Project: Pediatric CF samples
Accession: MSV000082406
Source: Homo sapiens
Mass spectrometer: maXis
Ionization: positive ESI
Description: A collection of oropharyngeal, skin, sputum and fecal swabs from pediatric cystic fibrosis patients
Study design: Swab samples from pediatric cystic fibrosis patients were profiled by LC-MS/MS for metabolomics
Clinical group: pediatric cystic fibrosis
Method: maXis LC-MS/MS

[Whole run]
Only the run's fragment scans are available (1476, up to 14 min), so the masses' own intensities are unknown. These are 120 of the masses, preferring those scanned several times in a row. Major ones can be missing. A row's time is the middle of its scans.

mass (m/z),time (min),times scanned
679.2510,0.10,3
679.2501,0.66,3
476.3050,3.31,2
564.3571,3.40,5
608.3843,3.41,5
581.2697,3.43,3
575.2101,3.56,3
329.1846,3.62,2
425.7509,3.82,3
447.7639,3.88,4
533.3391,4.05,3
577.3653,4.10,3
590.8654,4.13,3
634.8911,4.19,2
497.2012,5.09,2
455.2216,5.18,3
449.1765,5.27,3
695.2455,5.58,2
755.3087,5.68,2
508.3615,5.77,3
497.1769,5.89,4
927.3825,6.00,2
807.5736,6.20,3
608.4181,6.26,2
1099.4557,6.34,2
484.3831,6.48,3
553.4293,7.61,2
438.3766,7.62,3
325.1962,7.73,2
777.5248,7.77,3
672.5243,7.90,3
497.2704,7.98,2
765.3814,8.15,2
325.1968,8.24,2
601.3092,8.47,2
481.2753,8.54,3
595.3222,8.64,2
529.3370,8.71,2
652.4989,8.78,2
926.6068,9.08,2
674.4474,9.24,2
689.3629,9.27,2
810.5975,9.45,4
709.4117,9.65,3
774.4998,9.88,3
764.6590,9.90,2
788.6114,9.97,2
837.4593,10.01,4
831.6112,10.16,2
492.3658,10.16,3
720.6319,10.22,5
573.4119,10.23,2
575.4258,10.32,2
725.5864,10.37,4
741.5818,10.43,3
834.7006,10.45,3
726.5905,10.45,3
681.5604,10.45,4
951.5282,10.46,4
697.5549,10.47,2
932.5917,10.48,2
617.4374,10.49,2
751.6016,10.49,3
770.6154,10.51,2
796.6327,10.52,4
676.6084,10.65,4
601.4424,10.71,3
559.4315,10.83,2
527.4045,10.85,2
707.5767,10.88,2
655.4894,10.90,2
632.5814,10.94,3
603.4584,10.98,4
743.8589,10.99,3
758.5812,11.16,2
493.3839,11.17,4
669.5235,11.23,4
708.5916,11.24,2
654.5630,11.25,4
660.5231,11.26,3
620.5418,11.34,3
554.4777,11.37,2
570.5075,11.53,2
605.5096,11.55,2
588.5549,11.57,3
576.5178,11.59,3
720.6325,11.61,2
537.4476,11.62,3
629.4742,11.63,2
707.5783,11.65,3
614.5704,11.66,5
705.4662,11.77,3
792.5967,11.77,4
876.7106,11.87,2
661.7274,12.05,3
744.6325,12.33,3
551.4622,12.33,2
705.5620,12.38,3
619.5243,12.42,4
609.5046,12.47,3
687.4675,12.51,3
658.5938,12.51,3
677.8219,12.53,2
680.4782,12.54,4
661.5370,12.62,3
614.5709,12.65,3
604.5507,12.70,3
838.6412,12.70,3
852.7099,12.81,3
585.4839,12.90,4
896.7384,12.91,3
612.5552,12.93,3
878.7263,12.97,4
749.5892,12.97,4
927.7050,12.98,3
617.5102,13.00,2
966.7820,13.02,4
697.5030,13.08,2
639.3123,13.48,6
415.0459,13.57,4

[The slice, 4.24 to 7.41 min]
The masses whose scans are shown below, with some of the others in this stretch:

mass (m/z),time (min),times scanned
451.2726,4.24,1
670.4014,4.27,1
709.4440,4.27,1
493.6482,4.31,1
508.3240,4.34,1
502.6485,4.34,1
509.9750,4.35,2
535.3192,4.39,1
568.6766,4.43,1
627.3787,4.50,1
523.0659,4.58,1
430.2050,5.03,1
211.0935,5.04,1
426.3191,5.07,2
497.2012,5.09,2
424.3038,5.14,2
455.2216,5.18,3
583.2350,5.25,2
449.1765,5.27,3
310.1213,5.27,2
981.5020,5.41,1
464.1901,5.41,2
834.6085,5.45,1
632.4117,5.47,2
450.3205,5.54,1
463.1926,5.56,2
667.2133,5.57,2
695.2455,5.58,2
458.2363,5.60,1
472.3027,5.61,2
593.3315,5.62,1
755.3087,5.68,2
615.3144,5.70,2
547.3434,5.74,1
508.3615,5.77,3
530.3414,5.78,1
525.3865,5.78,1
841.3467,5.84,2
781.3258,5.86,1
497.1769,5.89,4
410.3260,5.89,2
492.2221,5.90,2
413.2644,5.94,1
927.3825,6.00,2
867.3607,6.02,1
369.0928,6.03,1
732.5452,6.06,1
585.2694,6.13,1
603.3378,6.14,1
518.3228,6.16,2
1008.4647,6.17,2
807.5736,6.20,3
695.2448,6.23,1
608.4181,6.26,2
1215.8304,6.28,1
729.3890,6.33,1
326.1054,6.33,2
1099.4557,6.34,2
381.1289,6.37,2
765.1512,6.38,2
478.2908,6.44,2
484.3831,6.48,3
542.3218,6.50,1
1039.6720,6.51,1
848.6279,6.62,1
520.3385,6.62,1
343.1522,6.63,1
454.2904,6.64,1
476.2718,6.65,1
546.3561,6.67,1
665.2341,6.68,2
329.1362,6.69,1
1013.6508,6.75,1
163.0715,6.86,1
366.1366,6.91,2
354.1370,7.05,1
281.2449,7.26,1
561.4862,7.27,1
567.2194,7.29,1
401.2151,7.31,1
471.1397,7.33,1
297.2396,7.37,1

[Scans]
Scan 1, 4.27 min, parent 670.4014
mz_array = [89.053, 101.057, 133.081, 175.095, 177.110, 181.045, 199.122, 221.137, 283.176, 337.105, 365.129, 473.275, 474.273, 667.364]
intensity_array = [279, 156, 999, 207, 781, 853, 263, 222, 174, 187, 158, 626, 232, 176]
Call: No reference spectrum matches. Formula: undetermined.

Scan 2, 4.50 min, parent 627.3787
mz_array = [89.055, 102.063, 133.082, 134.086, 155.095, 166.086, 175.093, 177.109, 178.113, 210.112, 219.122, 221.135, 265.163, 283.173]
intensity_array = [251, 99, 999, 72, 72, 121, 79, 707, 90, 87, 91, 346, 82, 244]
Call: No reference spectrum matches. Formula: undetermined. By mass alone: 166.086 C9H12NO2+.

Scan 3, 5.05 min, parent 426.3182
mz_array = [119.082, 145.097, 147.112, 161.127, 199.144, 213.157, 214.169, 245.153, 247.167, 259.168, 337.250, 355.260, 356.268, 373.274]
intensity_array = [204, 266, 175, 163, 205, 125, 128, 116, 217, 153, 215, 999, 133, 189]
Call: Composition C24H44NO5+; not identified further. A better scan would help confirm this. Much of the strong signal is not assigned to this ion.

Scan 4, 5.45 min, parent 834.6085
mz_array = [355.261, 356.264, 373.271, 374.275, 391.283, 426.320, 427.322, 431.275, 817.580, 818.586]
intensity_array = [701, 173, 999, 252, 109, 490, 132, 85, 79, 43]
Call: Composition C48H84NO10+; not identified further. (p = 0.97). Likely class: Steroids and steroid derivatives.
Annotated peaks:
355.261 = C24H35O2+
373.271 = C24H37O3+
391.283 = C24H39O4+
426.320 = C24H44NO5+
817.580 = C48H81O10+

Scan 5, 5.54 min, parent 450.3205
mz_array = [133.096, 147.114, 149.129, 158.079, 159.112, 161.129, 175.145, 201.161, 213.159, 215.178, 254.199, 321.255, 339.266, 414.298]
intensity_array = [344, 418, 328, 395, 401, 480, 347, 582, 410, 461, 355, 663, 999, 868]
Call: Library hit: glycodeoxycholic acid; C26H43NO5; [M+H]+; CC(CCC(=O)NCC(=O)O)C1CCC2C3CCC4CC(O)CCC4(C)C3CC(O)C12C. Class: Steroids and steroid derivatives.
Annotated peaks:
215.178 = C16H23+
339.266 = C24H35O+
414.298 = C26H40NO3+

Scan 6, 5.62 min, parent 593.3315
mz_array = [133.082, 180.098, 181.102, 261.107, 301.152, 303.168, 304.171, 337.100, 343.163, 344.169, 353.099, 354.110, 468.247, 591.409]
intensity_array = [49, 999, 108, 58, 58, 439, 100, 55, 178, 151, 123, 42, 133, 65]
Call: C33H45N4O6+; most likely C33H44N4O6 as [M+H]+. No structure assigned. (p = 0.95). Likely class: Tetrapyrroles and derivatives.
Annotated peaks:
180.098 = C5H14N3O4+
261.107 = C10H17N2O6+
343.163 = C19H23N2O4+
344.169 = C14H24N4O6+•
468.247 = C26H34N3O5+
Ranked candidates for C33H44N4O6 [M+H]+:
Urobilinogen, CCC1=C(C)C(Cc2[nH]c(Cc3[nH]c(CC4NC(=O)C(C)=C4CC)c(C)c3CCC(=O)O)c(CCC(=O)O)c2C)NC1=O 0.47
CCC1=C(C)C(Cc2[nH]c(Cc3[nH]c(CC4NC(=O)C(CC)=C4C)c(C)c3CCC(=O)O)c(CCC(=O)O)c2C)NC1=O 0.14
something else 0.39

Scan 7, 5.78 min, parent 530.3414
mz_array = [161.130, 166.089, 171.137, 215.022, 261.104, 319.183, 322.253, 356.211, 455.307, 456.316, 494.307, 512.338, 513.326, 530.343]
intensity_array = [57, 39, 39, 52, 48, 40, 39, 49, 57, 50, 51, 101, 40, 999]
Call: Tentative composition C29H49NNaO6+. Another ion of the same compound would help confirm this.

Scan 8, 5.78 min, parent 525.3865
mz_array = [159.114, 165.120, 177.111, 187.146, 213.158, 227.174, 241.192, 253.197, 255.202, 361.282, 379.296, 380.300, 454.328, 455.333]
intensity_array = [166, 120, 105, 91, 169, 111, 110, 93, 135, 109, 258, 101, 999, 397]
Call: C29H53N2O6+; most likely C29H49NO6 as [M+NH4]+. No structure assigned. (p = 0.83). Likely class: Steroids and steroid derivatives.
Annotated peaks:
213.158 = C11H21N2O2+
227.174 = C12H23N2O2+
361.282 = C22H37N2O2+
379.296 = C22H39N2O3+
454.328 = C29H44NO3+

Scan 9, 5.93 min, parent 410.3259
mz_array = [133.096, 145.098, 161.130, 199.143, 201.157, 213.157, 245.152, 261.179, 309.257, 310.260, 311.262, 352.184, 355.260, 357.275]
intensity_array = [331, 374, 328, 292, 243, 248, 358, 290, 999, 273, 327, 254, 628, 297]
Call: Tentative composition C24H44NO4+. Much of the strong signal is not assigned to this ion.

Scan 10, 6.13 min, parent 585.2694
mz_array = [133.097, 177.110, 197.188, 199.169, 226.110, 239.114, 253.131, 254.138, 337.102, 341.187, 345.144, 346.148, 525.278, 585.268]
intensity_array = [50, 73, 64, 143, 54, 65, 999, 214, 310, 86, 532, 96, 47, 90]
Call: Tentative composition C33H37N4O6+. (p = 0.59). Likely class: Tetrapyrroles and derivatives.
Annotated peaks:
133.097 = C5H13N2O2+
199.169 = C12H23O2+
239.114 = C10H15N4O3+
253.131 = C13H19NO4+•
254.138 = C13H20NO4+
341.187 = C20H25N2O3+
345.144 = C18H21N2O5+
585.268 = C33H37N4O6+ precursor
Ranked candidates for C33H36N4O6 [M+H]+:
C=Cc1c(Cc2[nH]c(C=C3NC(=O)C(C)=C3CCC(=O)O)c(C)c2C=C)[nH]c(C=C2NC(=O)C(C)=C2CCC(=O)O)c1C 0.06
C=CC1=C(C)C(=Cc2[nH]c(Cc3[nH]c(C=C4NC(=O)C(C)=C4CCC(=O)O)c(CCC(=O)O)c3C)c(C)c2C=C)NC1=O 0.05
C=C=c1c(C)c(O)[nH]c1=Cc1[nH]c(Cc2[nH]c(C=c3[nH]c(O)c(C)c3=C=C)c(CCC(=O)O)c2C)c(C)c1CCC(=O)O 0.05
C=C=c1c(C)c(O)[nH]c1=Cc1[nH]c(Cc2[nH]c(C=c3[nH]c(O)c(C)c3=CCC(=O)O)c(CCC(=O)O)c2C)c(C)c1C=C 0.05
something else 0.79

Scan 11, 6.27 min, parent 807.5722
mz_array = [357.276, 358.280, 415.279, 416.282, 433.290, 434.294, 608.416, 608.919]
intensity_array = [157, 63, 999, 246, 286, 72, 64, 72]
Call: Composition C48H80NaO8+; not identified further. (p = 1.00). Likely class: Steroids and steroid derivatives.
Annotated peaks:
415.279 = C24H40NaO4+

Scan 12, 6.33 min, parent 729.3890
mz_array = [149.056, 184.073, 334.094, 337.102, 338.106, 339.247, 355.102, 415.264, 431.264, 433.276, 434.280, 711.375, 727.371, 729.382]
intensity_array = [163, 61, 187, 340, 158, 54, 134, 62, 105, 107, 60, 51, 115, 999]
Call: Level 4: C39H49FN8O5 | [M+H]+.
Annotated peaks:
334.094 = C14H13FN5O4+
433.276 = C27H34FN4+
711.375 = C39H48FN8O4+
729.382 = C39H50FN8O5+ precursor

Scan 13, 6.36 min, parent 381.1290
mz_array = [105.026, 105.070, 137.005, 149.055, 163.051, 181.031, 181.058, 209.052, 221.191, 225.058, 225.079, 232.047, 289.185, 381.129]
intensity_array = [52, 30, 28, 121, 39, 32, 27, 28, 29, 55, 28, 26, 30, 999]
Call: Tentative composition C20H22NaO6+. A better scan would help confirm this.

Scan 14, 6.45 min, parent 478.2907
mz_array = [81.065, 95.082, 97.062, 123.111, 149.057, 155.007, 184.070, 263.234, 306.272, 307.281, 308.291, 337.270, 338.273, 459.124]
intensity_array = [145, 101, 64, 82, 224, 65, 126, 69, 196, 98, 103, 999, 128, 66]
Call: Composition C23H45NO7P+; not identified further.

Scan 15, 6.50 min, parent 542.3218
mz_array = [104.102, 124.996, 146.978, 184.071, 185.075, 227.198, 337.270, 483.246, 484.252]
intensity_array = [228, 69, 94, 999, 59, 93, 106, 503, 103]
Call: Tentative composition C28H49NO7P+. A better scan would help confirm this.

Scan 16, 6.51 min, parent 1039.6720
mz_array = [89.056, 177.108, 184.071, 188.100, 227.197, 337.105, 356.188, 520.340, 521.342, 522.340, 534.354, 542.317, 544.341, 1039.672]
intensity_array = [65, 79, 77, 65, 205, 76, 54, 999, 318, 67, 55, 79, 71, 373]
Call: Tentative composition C52H101N2O14P2+. Another ion of the same compound would help confirm this. Much of the strong signal is not assigned to this ion.

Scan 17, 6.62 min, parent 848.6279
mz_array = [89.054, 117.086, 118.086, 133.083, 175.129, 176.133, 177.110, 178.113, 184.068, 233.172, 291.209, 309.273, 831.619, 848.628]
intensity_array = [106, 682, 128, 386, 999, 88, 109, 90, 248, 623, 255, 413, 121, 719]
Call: Tentative composition C42H90NO15+. A better scan would help confirm this. Much of the strong signal is not assigned to this ion.

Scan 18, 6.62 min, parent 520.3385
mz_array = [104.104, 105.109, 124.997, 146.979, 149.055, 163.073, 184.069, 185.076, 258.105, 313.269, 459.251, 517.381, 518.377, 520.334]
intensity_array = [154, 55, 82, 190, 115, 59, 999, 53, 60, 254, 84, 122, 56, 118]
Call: Composition C26H51NO7P+; not identified further. A better scan would help confirm this.

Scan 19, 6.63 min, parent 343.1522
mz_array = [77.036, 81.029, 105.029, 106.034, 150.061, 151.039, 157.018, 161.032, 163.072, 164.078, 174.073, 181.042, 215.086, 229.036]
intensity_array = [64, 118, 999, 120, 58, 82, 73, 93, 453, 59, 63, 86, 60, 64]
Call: Composition C20H23O5+; not identified further. Much of the strong signal is not assigned to this ion.

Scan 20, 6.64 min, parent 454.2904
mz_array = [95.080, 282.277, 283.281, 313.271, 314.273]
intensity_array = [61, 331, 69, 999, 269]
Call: Fragments are those of a lysophosphatidylethanolamine. Mass fits LPE 16:0, C21H44NO7P, as [M+H]+.

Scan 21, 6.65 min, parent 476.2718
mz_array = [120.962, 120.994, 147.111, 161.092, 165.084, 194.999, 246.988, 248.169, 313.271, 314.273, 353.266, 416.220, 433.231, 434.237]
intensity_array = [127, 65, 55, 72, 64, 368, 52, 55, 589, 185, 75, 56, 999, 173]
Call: Comes out with scan 20, and together they fit one molecule, C21H44NO7P, as [M+H]+ there and [M+Na]+ here. A weak lead: LPE 16:0, C21H44NO7P, [M+Na]+.

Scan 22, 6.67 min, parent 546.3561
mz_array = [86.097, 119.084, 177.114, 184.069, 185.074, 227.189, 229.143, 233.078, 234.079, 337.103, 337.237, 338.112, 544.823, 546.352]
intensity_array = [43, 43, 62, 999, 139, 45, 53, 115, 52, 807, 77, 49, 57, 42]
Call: Tentative composition C28H53NO7P+. A better scan would help confirm this.

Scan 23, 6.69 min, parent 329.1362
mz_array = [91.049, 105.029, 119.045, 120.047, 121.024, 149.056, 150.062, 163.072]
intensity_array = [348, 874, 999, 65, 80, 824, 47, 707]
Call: Composition C19H21O5+; not identified further. A better scan would help confirm this. Much of the strong signal is not assigned to this ion.

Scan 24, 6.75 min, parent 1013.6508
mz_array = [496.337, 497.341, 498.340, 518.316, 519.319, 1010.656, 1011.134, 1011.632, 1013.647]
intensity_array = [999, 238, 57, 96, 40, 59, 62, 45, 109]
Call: A weak lead: LPC 16:0 or its isomer PC O-16:0, C24H50NO7P, [2M+Na]+. Another ion of the same compound would help confirm this. (p = 0.57)

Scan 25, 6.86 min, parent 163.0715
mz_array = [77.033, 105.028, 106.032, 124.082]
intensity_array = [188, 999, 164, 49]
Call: Tentative composition C8H12NaO2+. Possibly formed in the source. Much of the strong signal is not assigned to this ion.

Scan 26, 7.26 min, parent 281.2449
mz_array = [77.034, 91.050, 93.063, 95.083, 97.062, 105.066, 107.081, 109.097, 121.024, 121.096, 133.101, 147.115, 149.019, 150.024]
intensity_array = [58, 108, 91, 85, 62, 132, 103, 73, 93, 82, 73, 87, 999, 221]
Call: Tentative composition C18H33O2+. A better scan would help confirm this. Much of the strong signal is not assigned to this ion.

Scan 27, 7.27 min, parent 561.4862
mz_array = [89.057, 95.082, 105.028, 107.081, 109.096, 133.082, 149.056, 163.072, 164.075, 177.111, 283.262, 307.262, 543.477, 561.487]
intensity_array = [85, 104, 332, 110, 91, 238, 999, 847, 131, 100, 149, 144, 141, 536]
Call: Tentative composition C36H65O4+. Much of the strong signal is not assigned to this ion.

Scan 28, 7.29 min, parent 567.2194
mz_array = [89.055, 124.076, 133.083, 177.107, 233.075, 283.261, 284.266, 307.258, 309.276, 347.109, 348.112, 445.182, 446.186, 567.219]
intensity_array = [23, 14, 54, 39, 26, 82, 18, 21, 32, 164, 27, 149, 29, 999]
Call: Tentative composition C29H36NaO10+. A better scan would help confirm this.

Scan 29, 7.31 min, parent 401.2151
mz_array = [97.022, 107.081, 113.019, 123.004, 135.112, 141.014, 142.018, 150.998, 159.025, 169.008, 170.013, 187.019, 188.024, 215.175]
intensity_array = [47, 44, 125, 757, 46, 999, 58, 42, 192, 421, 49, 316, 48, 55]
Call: C20H33O8+; most likely C20H32O8 as [M+H]+. No structure assigned. Much of the strong signal is not assigned to this ion.

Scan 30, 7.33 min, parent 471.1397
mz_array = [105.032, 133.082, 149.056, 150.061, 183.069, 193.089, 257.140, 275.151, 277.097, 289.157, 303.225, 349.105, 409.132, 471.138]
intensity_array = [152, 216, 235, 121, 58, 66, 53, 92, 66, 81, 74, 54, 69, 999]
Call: Tentative composition C23H28KO8+. A better scan would help confirm this.

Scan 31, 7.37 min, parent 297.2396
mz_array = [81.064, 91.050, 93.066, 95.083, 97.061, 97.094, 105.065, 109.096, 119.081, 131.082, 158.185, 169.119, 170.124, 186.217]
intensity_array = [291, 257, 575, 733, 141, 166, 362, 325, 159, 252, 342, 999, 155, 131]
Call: Tentative composition C18H33O3+. A better scan would help confirm this. Much of the strong signal is not assigned to this ion.

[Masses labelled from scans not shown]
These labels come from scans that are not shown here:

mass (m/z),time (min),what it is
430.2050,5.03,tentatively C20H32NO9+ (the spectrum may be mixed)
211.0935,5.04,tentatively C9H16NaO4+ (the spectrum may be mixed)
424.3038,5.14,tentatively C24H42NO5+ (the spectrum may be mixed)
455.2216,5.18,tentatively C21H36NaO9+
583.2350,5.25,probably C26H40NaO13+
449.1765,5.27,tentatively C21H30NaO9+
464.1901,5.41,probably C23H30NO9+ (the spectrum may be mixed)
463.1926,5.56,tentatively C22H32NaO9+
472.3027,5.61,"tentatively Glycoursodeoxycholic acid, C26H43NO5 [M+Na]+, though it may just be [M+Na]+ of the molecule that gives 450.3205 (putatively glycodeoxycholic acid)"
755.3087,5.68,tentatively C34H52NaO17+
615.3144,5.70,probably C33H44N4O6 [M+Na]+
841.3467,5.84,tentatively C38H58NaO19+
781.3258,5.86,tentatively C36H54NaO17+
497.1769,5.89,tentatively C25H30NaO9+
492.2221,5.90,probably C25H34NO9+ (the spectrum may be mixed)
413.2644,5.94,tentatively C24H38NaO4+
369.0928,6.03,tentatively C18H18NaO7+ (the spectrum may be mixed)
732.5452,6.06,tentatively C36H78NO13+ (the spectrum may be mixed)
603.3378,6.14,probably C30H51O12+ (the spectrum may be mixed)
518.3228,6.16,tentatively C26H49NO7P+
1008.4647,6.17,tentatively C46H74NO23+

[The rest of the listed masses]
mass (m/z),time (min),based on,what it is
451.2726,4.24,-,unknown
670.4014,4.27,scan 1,unknown
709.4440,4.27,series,"probably a PEG-type polymer or detergent, in a series with steps of C2H4O"
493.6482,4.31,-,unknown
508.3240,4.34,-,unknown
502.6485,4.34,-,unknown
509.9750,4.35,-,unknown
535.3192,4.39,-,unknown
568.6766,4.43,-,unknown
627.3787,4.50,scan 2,unknown
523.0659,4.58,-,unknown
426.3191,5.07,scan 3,probably C24H44NO5+ (the spectrum may be mixed)
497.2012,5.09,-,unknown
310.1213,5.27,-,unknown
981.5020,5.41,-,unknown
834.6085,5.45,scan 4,C48H84NO10+
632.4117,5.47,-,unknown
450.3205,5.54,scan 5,"putatively glycodeoxycholic acid, C26H43NO5 [M+H]+"
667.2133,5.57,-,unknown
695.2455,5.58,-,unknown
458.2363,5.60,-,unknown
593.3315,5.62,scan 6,probably C33H44N4O6 [M+H]+
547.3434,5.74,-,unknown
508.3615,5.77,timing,probably [M+H]+ of the molecule that gives 525.3865 (C29H49NO6)
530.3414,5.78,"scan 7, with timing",probably [M+Na]+ of the molecule that gives 525.3865 (C29H49NO6)
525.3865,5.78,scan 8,probably C29H49NO6 [M+NH4]+
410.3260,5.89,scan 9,tentatively C24H44NO4+ (the spectrum may be mixed)
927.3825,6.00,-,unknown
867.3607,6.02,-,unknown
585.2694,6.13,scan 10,tentatively C33H37N4O6+
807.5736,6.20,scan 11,C48H80NaO8+
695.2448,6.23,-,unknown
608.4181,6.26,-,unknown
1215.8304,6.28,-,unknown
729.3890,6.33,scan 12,probably C39H49FN8O5 [M+H]+
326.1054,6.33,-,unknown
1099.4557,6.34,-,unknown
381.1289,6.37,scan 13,tentatively C20H22NaO6+
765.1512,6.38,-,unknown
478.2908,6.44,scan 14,probably C23H45NO7P+
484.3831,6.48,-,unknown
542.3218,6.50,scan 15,tentatively C28H49NO7P+
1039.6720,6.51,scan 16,tentatively C52H101N2O14P2+ (the spectrum may be mixed)
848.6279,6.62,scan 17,tentatively C42H90NO15+ (the spectrum may be mixed)
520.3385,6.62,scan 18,probably C26H51NO7P+
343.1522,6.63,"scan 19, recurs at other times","probably C20H23O5+ (the spectrum may be mixed) (perhaps background, or a peak's tail)"
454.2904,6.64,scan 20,"LPE 16:0, C21H44NO7P [M+H]+"
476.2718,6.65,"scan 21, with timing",probably [M+Na]+ of the molecule that gives 454.2904 (LPE 16:0)
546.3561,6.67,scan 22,tentatively C28H53NO7P+
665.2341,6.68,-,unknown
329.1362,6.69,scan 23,probably C19H21O5+ (the spectrum may be mixed)
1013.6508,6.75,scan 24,"tentatively LPC 16:0 or its isomer PC O-16:0, C24H50NO7P [2M+Na]+, often an added standard"
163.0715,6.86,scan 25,tentatively C8H12NaO2+ (the spectrum may be mixed)
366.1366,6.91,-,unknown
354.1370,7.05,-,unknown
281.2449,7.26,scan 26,tentatively C18H33O2+ (the spectrum may be mixed)
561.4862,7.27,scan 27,tentatively C36H65O4+ (the spectrum may be mixed)
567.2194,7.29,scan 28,tentatively C29H36NaO10+
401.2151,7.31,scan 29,probably C20H32O8 [M+H]+ (the spectrum may be mixed)
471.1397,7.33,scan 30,tentatively C23H28KO8+
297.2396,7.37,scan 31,tentatively C18H33O3+ (the spectrum may be mixed)

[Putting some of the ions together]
- At 5.78 min, 3 masses probably come from one molecule, C29H49NO6: 525.3865 [M+NH4]+, 508.3615 [M+H]+ and 530.3414 [M+Na]+.
- At 6.64 min, 2 masses probably come from one molecule, LPE 16:0 (C21H44NO7P): 454.2904 [M+H]+ and 476.2718 [M+Na]+.